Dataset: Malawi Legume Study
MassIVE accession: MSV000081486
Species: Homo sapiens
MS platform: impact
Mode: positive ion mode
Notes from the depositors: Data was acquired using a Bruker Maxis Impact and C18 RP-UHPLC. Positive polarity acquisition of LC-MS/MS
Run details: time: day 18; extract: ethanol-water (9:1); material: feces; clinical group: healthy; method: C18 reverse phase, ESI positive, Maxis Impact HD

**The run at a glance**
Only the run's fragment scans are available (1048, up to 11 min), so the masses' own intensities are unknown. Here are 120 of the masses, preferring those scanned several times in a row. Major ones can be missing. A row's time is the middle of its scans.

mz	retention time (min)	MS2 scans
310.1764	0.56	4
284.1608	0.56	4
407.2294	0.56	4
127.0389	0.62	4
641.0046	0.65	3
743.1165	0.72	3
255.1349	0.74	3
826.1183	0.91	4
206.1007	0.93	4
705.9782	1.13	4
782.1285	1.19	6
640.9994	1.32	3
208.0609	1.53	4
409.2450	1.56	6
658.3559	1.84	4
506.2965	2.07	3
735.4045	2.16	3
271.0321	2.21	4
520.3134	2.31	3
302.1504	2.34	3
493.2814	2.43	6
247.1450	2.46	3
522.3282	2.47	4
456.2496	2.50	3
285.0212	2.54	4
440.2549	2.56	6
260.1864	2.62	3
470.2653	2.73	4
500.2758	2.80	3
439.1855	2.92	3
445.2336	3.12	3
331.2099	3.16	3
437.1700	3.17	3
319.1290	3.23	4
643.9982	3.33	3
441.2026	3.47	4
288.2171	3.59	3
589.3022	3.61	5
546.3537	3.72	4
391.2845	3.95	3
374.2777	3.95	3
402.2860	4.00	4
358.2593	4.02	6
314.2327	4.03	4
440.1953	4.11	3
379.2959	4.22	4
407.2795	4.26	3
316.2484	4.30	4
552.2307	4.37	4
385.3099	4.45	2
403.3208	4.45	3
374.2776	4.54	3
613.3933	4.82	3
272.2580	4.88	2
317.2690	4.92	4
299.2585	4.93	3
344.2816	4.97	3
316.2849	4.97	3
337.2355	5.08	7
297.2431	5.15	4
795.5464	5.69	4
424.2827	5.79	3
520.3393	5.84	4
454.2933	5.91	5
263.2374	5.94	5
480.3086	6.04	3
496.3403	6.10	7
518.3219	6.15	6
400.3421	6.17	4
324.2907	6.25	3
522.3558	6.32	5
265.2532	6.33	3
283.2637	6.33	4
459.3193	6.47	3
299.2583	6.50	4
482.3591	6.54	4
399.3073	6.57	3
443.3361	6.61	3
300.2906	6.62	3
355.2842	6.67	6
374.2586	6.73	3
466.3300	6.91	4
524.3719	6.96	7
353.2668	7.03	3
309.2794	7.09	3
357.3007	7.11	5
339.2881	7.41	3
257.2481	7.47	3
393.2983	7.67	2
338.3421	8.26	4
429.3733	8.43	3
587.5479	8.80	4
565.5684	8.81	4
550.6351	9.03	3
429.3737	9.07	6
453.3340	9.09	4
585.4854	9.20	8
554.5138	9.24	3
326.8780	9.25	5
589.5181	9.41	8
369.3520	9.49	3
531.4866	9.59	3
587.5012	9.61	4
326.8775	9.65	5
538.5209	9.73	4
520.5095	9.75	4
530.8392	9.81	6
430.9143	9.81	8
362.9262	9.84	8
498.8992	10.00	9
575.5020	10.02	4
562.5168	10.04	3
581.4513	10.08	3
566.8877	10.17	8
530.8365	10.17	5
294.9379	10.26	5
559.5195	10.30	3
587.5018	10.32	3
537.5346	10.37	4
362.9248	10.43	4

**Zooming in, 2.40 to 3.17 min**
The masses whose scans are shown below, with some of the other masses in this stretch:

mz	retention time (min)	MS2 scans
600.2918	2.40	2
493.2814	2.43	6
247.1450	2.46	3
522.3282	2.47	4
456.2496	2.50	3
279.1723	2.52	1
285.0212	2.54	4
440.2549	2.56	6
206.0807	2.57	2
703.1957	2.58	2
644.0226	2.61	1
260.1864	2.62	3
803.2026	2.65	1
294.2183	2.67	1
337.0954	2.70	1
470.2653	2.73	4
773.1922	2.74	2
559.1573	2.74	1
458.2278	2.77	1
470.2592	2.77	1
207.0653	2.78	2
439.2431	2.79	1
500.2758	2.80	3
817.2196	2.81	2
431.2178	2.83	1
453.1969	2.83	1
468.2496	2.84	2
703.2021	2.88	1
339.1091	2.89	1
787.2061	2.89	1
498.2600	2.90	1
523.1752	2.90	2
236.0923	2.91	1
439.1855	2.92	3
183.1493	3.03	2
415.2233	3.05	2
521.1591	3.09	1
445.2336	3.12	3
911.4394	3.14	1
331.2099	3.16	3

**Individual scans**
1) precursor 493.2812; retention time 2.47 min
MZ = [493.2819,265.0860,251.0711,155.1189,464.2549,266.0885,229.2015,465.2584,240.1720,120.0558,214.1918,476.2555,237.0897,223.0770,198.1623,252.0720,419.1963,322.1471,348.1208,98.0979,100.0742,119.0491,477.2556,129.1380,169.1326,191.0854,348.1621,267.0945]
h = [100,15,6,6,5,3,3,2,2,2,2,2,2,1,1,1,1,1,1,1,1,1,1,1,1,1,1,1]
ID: C28H37N4O4+; most likely C28H36N4O4 as [M+H]+. No structure assigned.
Peak formulas, by exact mass:
  m/z 493.2819 C28H37N4O4+ precursor
  m/z 476.2555 C28H34N3O4+
  m/z 464.2549 C27H34N3O4+
  m/z 419.1963 C25H27N2O4+
  m/z 348.1208 C21H18NO4+
  m/z 265.0860 C17H13O3+
  m/z 251.0711 C16H11O3+
  m/z 229.2015 C11H25N4O+
  m/z 223.0770 C15H11O2+
  m/z 214.1918 C11H24N3O+
  m/z 191.0854 C15H11+
  m/z 169.1326 C9H17N2O+
  m/z 155.1189 C8H15N2O+
  m/z 129.1380 C7H17N2+
  m/z 120.0558 C6H6N3+
  m/z 119.0491 C8H7O+
Candidates for C28H36N4O4 [M+H]+, with the chance of each:
  O=C1C2c3cc(ccc3OC2c2ccc(O)cc2)C2CC(O)=NCCCN1CCCCNCCCN2 (0.27)
  O=C1CC2NCCCNCCCCN(CCCN1)C(=O)C=Cc1ccc(O)c(c1)Oc1ccc2cc1 (0.15)
  O=C1CC2NCCCNCCCCN(CCCN1)C(=O)C1c3c(cccc32)OC1c1ccc(O)cc1 (0.14)
  none of these (0.44)

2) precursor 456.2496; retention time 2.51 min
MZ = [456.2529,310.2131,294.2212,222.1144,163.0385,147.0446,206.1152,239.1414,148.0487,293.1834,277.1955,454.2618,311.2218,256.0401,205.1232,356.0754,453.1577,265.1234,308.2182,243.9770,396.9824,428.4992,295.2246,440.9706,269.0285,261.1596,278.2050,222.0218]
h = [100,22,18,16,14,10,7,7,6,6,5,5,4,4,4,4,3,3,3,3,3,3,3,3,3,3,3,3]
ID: C25H34N3O5+; most likely C25H33N3O5 as [M+H]+. No structure assigned.
Peak formulas, by exact mass:
  m/z 456.2529 C25H34N3O5+ precursor
  m/z 310.2131 C16H28N3O3+
  m/z 294.2212 C21H28N+
  m/z 277.1955 C21H25+
  m/z 265.1234 C18H17O2+
  m/z 261.1596 C15H21N2O2+
  m/z 205.1232 C13H17O2+
  m/z 163.0385 C9H7O3+
  m/z 147.0446 C9H7O2+
Candidates for C25H33N3O5 [M+H]+, with the chance of each:
  O=C(C=Cc1ccc(O)cc1)NCCCCNCCCNC(=O)CCc1ccc(O)c(O)c1 (in silico) (0.11)
  O=C(C=Cc1ccc(O)c(O)c1)NCCCCNCCCNC(=O)CCc1ccc(O)cc1 (in silico) (0.08)
  NCCCNCCCCN(C(=O)C=Cc1ccc(O)cc1)C(=O)CCc1ccc(O)c(O)c1 (0.04)
  none of these (0.77)

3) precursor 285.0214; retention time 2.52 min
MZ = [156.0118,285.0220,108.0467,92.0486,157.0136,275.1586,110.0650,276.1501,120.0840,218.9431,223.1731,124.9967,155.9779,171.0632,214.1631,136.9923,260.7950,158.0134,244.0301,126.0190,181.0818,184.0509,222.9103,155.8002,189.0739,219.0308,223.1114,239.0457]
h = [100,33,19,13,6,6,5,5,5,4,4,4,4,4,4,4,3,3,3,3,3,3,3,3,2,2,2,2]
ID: Likely Sulfachloropyridazine, Nc1ccc(S(=O)(=O)Nc2ccc(Cl)nn2)cc1 or a close isomer (C10H9ClN4O2S, [M+H]+). Likely class: Benzene and substituted derivatives. A better scan would help confirm this.
Peak formulas, by exact mass:
  m/z 285.0220 C10H10ClN4O2S+ precursor
  m/z 156.0118 C6H6NO2S+
  m/z 92.0486 C6H6N+

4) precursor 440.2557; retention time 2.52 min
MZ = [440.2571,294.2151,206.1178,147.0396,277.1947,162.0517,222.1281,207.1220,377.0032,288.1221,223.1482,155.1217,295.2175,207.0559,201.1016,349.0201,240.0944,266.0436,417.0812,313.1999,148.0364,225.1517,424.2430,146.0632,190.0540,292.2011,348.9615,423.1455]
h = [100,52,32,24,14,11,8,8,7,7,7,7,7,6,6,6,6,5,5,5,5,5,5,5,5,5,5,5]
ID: Ion formula probably C25H34N3O4+.
Peak formulas, by exact mass:
  m/z 440.2571 C25H34N3O4+ precursor
  m/z 292.2011 C16H26N3O2+
  m/z 288.1221 C16H18NO4+
  m/z 277.1947 C21H25+
  m/z 223.1482 C17H19+
  m/z 222.1281 C16H16N+
  m/z 207.0559 C13H7N2O+
  m/z 206.1178 C12H16NO2+
  m/z 201.1016 C12H13N2O+
  m/z 162.0517 C4H8N3O4+
  m/z 148.0364 C3H6N3O4+
  m/z 147.0396 C4H7N2O4+
Candidates for C25H33N3O4 [M+H]+, with the chance of each:
  O=C(C=Cc1ccc(O)cc1)NCCCCNCCCNC(=O)CCc1ccc(O)cc1 (in silico) (0.11)
  NCCCNCCCCN(C(=O)C=Cc1ccc(O)cc1)C(=O)CCc1ccc(O)cc1 (in silico) (0.03)
  none of these (0.86)

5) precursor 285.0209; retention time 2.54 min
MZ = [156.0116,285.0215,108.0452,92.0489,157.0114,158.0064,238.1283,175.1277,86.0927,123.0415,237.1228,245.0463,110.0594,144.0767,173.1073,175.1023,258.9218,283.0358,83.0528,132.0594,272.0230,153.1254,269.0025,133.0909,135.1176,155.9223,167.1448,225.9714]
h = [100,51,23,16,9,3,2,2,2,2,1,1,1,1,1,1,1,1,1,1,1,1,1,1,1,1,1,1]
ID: [M+H]+ of C10H9ClN4O2S, probably Sulfachloropyridazine, Nc1ccc(S(=O)(=O)Nc2ccc(Cl)nn2)cc1.
Peak formulas, by exact mass:
  m/z 285.0215 C10H10ClN4O2S+ precursor
  m/z 156.0116 C6H6NO2S+ (piece *S(=O)(=O)c1ccc(N)cc1)
  m/z 108.0452 C6H6NO+
  m/z 92.0489 C6H6N+ (piece *c1ccc(N)cc1)
Candidates for C10H9ClN4O2S [M+H]+, with the chance of each:
  Sulfachloropyridazine, Nc1ccc(S(=O)(=O)Nc2ccc(Cl)nn2)cc1 (0.89)
  Sulfaclozine, Nc1ccc(S(=O)(=O)Nc2cncc(Cl)n2)cc1 (0.04)
  none of these (0.07)

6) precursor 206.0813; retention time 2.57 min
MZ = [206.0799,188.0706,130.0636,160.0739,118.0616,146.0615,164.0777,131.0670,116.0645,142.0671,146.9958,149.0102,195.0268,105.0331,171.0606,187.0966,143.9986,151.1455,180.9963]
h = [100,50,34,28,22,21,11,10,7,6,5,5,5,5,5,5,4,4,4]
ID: Ion formula C11H12NO3+; adduct and structure open. A better scan would help confirm this.

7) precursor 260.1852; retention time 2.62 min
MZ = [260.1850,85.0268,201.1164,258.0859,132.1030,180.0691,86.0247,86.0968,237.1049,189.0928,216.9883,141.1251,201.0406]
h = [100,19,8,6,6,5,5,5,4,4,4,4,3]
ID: Ion formula probably C13H26NO4+.

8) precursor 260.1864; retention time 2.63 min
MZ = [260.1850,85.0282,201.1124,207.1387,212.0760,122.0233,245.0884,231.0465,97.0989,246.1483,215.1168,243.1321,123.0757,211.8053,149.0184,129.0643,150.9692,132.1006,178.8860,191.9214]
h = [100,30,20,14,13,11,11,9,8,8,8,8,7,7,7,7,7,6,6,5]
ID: Ion formula probably C13H26NO4+.

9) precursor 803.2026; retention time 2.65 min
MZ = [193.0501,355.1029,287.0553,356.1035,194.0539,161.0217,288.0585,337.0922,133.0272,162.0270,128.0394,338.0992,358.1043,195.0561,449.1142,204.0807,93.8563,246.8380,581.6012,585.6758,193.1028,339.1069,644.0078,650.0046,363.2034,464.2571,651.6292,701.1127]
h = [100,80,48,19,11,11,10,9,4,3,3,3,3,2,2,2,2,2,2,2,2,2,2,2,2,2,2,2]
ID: Ion formula C37H39O20+; adduct and structure open. Likely class: Flavonoids.
Peak formulas, by exact mass:
  m/z 355.1029 C16H19O9+
  m/z 337.0922 C16H17O8+
  m/z 287.0553 C15H11O6+
  m/z 193.0501 C10H9O4+
  m/z 133.0272 C8H5O2+

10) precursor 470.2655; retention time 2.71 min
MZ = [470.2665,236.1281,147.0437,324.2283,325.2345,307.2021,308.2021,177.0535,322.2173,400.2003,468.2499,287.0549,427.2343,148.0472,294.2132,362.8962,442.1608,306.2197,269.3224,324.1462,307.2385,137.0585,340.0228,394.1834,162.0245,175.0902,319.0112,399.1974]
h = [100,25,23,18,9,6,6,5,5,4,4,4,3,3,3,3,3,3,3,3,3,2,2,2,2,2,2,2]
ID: C26H36N3O5+; most likely C26H35N3O5 as [M+H]+. No structure assigned. A better scan would help confirm this.
Peak formulas, by exact mass:
  m/z 470.2665 C26H36N3O5+ precursor
  m/z 400.2003 C25H26N3O2+
  m/z 324.2283 C17H30N3O3+
  m/z 322.2173 C22H28NO+
  m/z 308.2021 C21H26NO+
  m/z 307.2385 C18H31N2O2+
  m/z 307.2021 C17H27N2O3+
  m/z 236.1281 C13H18NO3+
  m/z 147.0437 C9H7O2+

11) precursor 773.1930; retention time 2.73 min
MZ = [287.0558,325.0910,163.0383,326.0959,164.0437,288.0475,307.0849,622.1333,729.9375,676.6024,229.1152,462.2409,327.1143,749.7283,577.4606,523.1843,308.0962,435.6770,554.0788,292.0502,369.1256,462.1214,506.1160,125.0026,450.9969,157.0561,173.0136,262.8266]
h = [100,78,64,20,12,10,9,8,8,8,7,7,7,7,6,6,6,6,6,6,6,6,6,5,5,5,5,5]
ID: C36H37O19+; most likely C36H36O19 as [M+H]+. No structure assigned. Likely class: Flavonoids.
Peak formulas, by exact mass:
  m/z 523.1843 C25H31O12+
  m/z 369.1256 C28H17O+
  m/z 325.0910 C15H17O8+
  m/z 307.0849 C8H19O12+
  m/z 287.0558 C15H11O6+
  m/z 163.0383 C9H7O3+
Candidates for C36H36O19 [M+H]+, with the chance of each:
  O=C(C=Cc1ccc(O)c(O)c1)OC1C(OC2C(Oc3c(-c4ccc(O)cc4)oc4cc(O)cc(O)c4c3=O)OC(CO)C(O)C2O)OC(CO)C(O)C1O (0.19)
  O=C(C=Cc1ccc(O)c(O)c1)OC1C(Oc2c(-c3ccc(O)cc3)oc3cc(OC4OC(CO)C(O)C(O)C4O)cc(O)c3c2=O)OC(CO)C(O)C1O (in silico) (0.06)
  O=C(C=Cc1ccc(O)c(O)c1)OC1C(Oc2cc(O)c3c(=O)c(OC4OC(CO)C(O)C(O)C4O)c(-c4ccc(O)cc4)oc3c2)OC(CO)C(O)C1O (in silico) (0.03)
  none of these (0.72)

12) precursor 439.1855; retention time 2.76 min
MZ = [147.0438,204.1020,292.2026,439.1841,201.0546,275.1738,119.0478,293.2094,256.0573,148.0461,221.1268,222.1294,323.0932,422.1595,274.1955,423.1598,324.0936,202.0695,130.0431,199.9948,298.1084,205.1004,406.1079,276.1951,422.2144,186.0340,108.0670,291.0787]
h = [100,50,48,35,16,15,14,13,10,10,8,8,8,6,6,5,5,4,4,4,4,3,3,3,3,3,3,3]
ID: Ion formula probably C24H27N2O6+. A better scan would help confirm this.
Peak formulas, by exact mass:
  m/z 439.1841 C24H27N2O6+ precursor
  m/z 422.1595 C24H24NO6+
  m/z 323.0932 C19H15O5+
  m/z 275.1738 C16H23N2O2+
  m/z 222.1294 C16H16N+
  m/z 204.1020 C12H14NO2+
  m/z 201.0546 C12H9O3+
  m/z 147.0438 C9H7O2+

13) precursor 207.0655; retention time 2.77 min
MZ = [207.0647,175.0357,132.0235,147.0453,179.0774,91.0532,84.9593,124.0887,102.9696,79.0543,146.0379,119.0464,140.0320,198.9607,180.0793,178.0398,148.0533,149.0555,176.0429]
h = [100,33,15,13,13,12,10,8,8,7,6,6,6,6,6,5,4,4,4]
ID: C11H11O4+; most likely C11H10O4 as [M+H]+. No structure assigned.

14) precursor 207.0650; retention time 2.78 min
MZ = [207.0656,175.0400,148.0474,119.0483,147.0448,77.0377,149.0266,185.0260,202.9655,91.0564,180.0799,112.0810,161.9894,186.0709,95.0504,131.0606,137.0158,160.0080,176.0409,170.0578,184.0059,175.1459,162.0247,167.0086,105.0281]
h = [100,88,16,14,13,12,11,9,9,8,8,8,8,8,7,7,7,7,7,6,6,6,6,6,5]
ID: Ion formula C11H11O4+; adduct and structure open.
Peak formulas, by exact mass:
  m/z 207.0656 C11H11O4+ precursor
  m/z 175.0400 C10H7O3+
  m/z 147.0448 C9H7O2+
  m/z 119.0483 C8H7O+
  m/z 95.0504 C6H7O+
  m/z 77.0377 C6H5+

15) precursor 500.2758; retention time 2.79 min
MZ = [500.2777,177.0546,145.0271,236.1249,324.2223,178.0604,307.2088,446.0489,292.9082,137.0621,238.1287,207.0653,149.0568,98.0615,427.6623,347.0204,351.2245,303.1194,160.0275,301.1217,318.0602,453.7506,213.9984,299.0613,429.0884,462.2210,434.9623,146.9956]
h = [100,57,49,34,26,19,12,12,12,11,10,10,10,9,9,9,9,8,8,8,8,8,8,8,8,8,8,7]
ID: Ion formula probably C27H38N3O6+.
Peak formulas, by exact mass:
  m/z 500.2777 C27H38N3O6+ precursor
  m/z 236.1249 C8H18N3O5+
  m/z 207.0653 C11H11O4+
  m/z 177.0546 C10H9O3+
  m/z 149.0568 C4H9N2O4+

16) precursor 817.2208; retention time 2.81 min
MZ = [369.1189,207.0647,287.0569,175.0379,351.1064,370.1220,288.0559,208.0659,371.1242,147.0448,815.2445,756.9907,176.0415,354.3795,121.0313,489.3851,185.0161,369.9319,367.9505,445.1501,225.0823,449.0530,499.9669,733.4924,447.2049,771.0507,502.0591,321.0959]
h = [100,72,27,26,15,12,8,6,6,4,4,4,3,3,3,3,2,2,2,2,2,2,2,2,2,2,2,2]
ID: C38H41O20+; most likely C38H40O20 as [M+H]+. No structure assigned. Likely class: Flavonoids.
Peak formulas, by exact mass:
  m/z 369.1189 C17H21O9+
  m/z 351.1064 C17H19O8+
  m/z 287.0569 C15H11O6+
  m/z 207.0647 C11H11O4+
  m/z 175.0379 C10H7O3+
  m/z 147.0448 C9H7O2+
Candidates for C38H40O20 [M+H]+, with the chance of each:
  COc1cc(C=CC(=O)OC2C(OC3C(Oc4c(-c5ccc(O)cc5)oc5cc(O)cc(O)c5c4=O)OC(CO)C(O)C3O)OC(CO)C(O)C2O)cc(OC)c1O (0.24)
  COc1cc(C=CC(=O)OCC2OC(Oc3c(-c4ccc(O)cc4)oc4cc(OC5OC(CO)C(O)C(O)C5O)cc(O)c4c3=O)C(O)C(O)C2O)cc(OC)c1O (0.11)
  COc1cc(C=CC(=O)OC2C(Oc3c(-c4ccc(OC5OC(CO)C(O)C(O)C5O)cc4)oc4cc(O)cc(O)c4c3=O)OC(CO)C(O)C2O)cc(OC)c1O (0.06)
  COc1cc(C=CC(=O)OC2C(OC3C(CO)OC(Oc4c(-c5ccc(O)cc5)oc5cc(O)cc(O)c5c4=O)C(O)C3O)OC(CO)C(O)C2O)cc(OC)c1O (0.05)
  none of these (0.54)

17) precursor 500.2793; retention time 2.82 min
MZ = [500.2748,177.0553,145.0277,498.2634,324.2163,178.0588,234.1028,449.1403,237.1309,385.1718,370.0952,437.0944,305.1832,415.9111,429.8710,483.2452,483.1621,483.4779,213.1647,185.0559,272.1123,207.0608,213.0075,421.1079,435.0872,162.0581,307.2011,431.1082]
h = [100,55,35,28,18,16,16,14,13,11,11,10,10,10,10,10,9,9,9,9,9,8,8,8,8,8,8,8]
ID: C27H38N3O6+; most likely C27H37N3O6 as [M+H]+. No structure assigned. A better scan would help confirm this.
Peak formulas, by exact mass:
  m/z 500.2748 C27H38N3O6+ precursor
  m/z 324.2163 C18H30NO4+
  m/z 307.2011 C17H27N2O3+
  m/z 272.1123 C12H18NO6+
  m/z 234.1028 C15H12N3+
  m/z 213.1647 C16H21+
  m/z 207.0608 C6H11N2O6+
  m/z 185.0559 C7H9N2O4+
  m/z 177.0553 C10H9O3+
  m/z 145.0277 C9H5O2+
Candidates for C27H37N3O6 [M+H]+, with the chance of each:
  COc1cc(C=CC(=O)NCCCCNCCCCNC(=O)CCc2ccc(O)c(O)c2)ccc1O (in silico) (0.11)
  COc1cc(C=CC(=O)NCCCCNCCCNC(=O)CCc2ccc(O)c(OC)c2)ccc1O (in silico) (0.08)
  none of these (0.81)

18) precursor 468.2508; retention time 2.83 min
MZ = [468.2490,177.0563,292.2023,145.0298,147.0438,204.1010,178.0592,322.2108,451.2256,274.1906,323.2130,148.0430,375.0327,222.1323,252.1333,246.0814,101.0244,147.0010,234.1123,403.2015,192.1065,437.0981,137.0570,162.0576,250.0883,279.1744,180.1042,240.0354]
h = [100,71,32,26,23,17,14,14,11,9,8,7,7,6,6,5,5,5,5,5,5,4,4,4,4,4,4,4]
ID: Tentatively COc1cc(C=CC(=O)NCCCCN(CCCN)C(=O)C=Cc2ccc(O)cc2)ccc1O or a related isomer (C26H33N3O5, [M+H]+). Likely class: Cinnamic acids and derivatives.
Peak formulas, by exact mass:
  m/z 468.2490 C26H34N3O5+ precursor
  m/z 451.2256 C26H31N2O5+
  m/z 403.2015 C25H27N2O3+
  m/z 323.2130 C21H27N2O+
  m/z 322.2108 C17H28N3O3+
  m/z 292.2023 C16H26N3O2+
  m/z 279.1744 C20H23O+
  m/z 274.1906 C16H24N3O+
  m/z 252.1333 C12H18N3O3+
  m/z 250.0883 C16H12NO2+
  m/z 234.1123 C13H16NO3+
  m/z 222.1323 C9H20NO5+
  m/z 204.1010 C12H14NO2+
  m/z 147.0438 C9H7O2+
  m/z 137.0570 C3H9N2O4+
  m/z 101.0244 C4H5O3+
Candidates for C26H33N3O5 [M+H]+, with the chance of each:
  COc1cc(C=CC(=O)NCCCCN(CCCN)C(=O)C=Cc2ccc(O)cc2)ccc1O (0.11)
  COc1cc(C=CC(=O)NCCCCNCCCNC(=O)C=Cc2ccc(O)cc2)ccc1O (0.11)
  COc1cc(C=CC(=O)N(CCCCN)CCCNC(=O)C=Cc2ccc(O)cc2)ccc1O (0.10)
  COc1cc(C=CC(=O)NCCCNCCCCNC(=O)C=Cc2ccc(O)cc2)ccc1O (0.05)
  none of these (0.63)

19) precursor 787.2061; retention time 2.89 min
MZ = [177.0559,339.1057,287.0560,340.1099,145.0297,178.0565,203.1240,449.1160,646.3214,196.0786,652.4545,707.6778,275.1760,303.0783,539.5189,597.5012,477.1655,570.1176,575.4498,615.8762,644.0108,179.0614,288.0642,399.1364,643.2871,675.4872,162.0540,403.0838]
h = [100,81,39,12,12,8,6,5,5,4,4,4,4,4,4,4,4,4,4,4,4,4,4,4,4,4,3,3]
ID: C37H39O19+; most likely C37H38O19 as [M+H]+. No structure assigned. Likely class: Flavonoids.
Peak formulas, by exact mass:
  m/z 449.1160 C14H25O16+
  m/z 339.1057 C16H19O8+
  m/z 287.0560 C15H11O6+
  m/z 177.0559 C10H9O3+
  m/z 145.0297 C9H5O2+
Candidates for C37H38O19 [M+H]+, with the chance of each:
  COc1cc(C=CC(=O)OC2C(OC3C(CO)OC(Oc4c(-c5ccc(O)cc5)oc5cc(O)cc(O)c5c4=O)C(O)C3O)OC(CO)C(O)C2O)ccc1O (0.14)
  COc1cc(C=CC(=O)OC2C(Oc3cc(O)c4c(=O)c(OC5OC(CO)C(O)C(O)C5O)c(-c5ccc(O)cc5)oc4c3)OC(CO)C(O)C2O)ccc1O (0.08)
  Allivictoside F, COc1cc(C=CC(=O)OC2C(Oc3c(-c4ccc(O)cc4)oc4cc(OC5OC(CO)C(O)C(O)C5O)cc(O)c4c3=O)OC(CO)C(O)C2O)ccc1O (0.05)
  COc1cc(C=CC(=O)OCC2OC(OC3C(Oc4c(-c5ccc(O)cc5)oc5cc(O)cc(O)c5c4=O)OC(CO)C(O)C3O)C(O)C(O)C2O)ccc1O (0.05)
  COc1cc(C=CC(=O)OC2C(OCC3OC(Oc4c(-c5ccc(O)cc5)oc5cc(O)cc(O)c5c4=O)C(O)C(O)C3O)OC(CO)C(O)C2O)ccc1O (0.03)
  none of these (0.65)

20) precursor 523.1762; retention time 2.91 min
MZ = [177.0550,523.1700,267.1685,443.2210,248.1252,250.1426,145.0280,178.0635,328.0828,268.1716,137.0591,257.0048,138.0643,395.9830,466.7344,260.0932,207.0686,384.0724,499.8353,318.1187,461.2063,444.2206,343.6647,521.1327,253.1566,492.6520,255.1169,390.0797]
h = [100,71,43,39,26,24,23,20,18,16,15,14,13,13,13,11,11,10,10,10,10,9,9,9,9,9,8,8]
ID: C24H31N2O9S+; most likely C24H30N2O9S as [M+H]+. No structure assigned. Likely class: Cinnamic acids and derivatives. A better scan would help confirm this.
Peak formulas, by exact mass:
  m/z 523.1700 C24H31N2O9S+ precursor
  m/z 443.2210 C24H31N2O6+
  m/z 384.0724 C16H18NO8S+
  m/z 318.1187 C13H20NO8+
  m/z 250.1426 C14H20NO3+
  m/z 207.0686 C8H15O4S+
  m/z 177.0550 C10H9O3+
  m/z 145.0280 C9H5O2+
  m/z 137.0591 C8H9O2+
Candidates for C24H30N2O9S [M+H]+, with the chance of each:
  COc1cc(CCC(=O)NCCCCNC(=O)C=Cc2ccc(OS(=O)(=O)O)c(OC)c2)ccc1O (in silico) (0.15)
  none of these (0.85)

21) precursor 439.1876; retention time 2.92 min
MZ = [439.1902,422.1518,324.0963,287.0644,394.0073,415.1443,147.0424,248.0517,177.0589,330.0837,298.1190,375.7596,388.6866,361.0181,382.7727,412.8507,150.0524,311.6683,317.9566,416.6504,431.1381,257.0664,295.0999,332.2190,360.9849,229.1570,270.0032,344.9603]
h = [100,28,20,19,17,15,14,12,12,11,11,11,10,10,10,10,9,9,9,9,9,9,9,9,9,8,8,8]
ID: Ion formula probably C24H27N2O6+. A better scan would help confirm this.

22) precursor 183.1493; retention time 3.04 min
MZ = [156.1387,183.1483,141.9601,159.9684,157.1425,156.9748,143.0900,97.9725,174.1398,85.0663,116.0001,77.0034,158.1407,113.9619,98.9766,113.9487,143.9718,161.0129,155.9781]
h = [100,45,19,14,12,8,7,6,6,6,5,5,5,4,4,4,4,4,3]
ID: C10H19N2O+; most likely C10H18N2O as [M+H]+. No structure assigned. A better scan would help confirm this.
Peak formulas, by exact mass:
  m/z 183.1483 C10H19N2O+ precursor
  m/z 156.1387 C9H18NO+

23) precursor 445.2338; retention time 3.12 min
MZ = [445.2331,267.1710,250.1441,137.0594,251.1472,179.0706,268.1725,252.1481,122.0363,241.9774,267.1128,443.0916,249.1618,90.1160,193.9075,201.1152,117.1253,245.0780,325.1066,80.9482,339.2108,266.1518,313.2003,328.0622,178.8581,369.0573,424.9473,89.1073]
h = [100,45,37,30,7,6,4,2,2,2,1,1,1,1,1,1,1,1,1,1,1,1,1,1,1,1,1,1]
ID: Tentatively JBIR-94, COc1cc(CCC(=O)NCCCCNC(=O)CCc2ccc(O)c(OC)c2)ccc1O (C24H32N2O6, [M+H]+).
Peak formulas, by exact mass:
  m/z 445.2331 C24H33N2O6+ precursor
  m/z 267.1710 C14H23N2O3+
  m/z 250.1441 C14H20NO3+
  m/z 179.0706 C10H11O3+
  m/z 137.0594 C8H9O2+
Candidates for C24H32N2O6 [M+H]+, with the chance of each:
  JBIR-94, COc1cc(CCC(=O)NCCCCNC(=O)CCc2ccc(O)c(OC)c2)ccc1O (0.66)
  none of these (0.34)

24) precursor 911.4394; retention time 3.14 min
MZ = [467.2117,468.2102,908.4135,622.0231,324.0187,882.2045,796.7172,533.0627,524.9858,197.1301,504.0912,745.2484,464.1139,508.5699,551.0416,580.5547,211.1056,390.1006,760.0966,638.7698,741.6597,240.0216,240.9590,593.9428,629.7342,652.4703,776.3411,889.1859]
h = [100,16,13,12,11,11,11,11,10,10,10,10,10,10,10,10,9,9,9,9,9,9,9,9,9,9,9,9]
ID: Comes out with scan 23, and the two masses fit one molecule, C24H32N2O6, as [M+H]+ there and [2M+Na]+ here. That would make the ion C48H64N4NaO12+.
Peak formulas, by exact mass:
  m/z 240.0216 C6H7N3NaO6+
  m/z 211.1056 C8H16N2NaO3+

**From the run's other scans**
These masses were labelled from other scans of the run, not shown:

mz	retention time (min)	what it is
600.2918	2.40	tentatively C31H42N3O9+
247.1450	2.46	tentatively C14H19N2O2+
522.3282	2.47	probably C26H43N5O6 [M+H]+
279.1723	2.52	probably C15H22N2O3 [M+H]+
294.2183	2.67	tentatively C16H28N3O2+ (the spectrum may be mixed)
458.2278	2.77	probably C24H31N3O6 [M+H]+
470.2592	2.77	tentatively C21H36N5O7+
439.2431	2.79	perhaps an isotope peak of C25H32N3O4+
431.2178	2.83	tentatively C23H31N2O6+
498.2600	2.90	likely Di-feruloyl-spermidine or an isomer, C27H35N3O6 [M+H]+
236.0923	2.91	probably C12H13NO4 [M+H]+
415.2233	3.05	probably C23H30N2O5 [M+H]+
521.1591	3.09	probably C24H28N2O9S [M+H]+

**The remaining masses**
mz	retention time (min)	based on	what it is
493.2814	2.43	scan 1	probably C28H36N4O4 [M+H]+
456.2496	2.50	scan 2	probably C25H33N3O5 [M+H]+
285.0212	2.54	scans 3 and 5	likely Sulfachloropyridazine or an isomer, C10H9ClN4O2S [M+H]+, often an added standard
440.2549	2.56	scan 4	tentatively C25H34N3O4+
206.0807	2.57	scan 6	probably C11H12NO3+
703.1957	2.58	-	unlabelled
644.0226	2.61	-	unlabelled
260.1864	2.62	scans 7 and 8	tentatively C13H26NO4+
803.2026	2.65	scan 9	C37H39O20+
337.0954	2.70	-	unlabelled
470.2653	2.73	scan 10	probably C26H35N3O5 [M+H]+
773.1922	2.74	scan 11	probably C36H36O19 [M+H]+
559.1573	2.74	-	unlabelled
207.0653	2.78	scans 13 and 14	probably C11H10O4 [M+H]+
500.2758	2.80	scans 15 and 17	probably C27H37N3O6 [M+H]+
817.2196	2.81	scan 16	probably C38H40O20 [M+H]+
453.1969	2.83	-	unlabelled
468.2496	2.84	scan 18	tentatively COc1cc(C=CC(=O)NCCCCN(CCCN)C(=O)C=Cc2ccc(O)cc2)ccc1O or an isomer, C26H33N3O5 [M+H]+
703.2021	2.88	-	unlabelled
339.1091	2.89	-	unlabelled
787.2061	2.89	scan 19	probably C37H38O19 [M+H]+
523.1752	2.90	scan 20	probably C24H30N2O9S [M+H]+
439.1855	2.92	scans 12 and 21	tentatively C24H27N2O6+
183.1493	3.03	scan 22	probably C10H18N2O [M+H]+
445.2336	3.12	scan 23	tentatively JBIR-94, C24H32N2O6 [M+H]+
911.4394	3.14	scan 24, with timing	probably [2M+Na]+ of the molecule that gives 445.2336 (tentatively JBIR-94)
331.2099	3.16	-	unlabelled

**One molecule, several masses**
- At 3.12 min, 2 masses probably come from one molecule, tentatively JBIR-94 (C24H32N2O6): 445.2336 [M+H]+ and 911.4394 [2M+Na]+.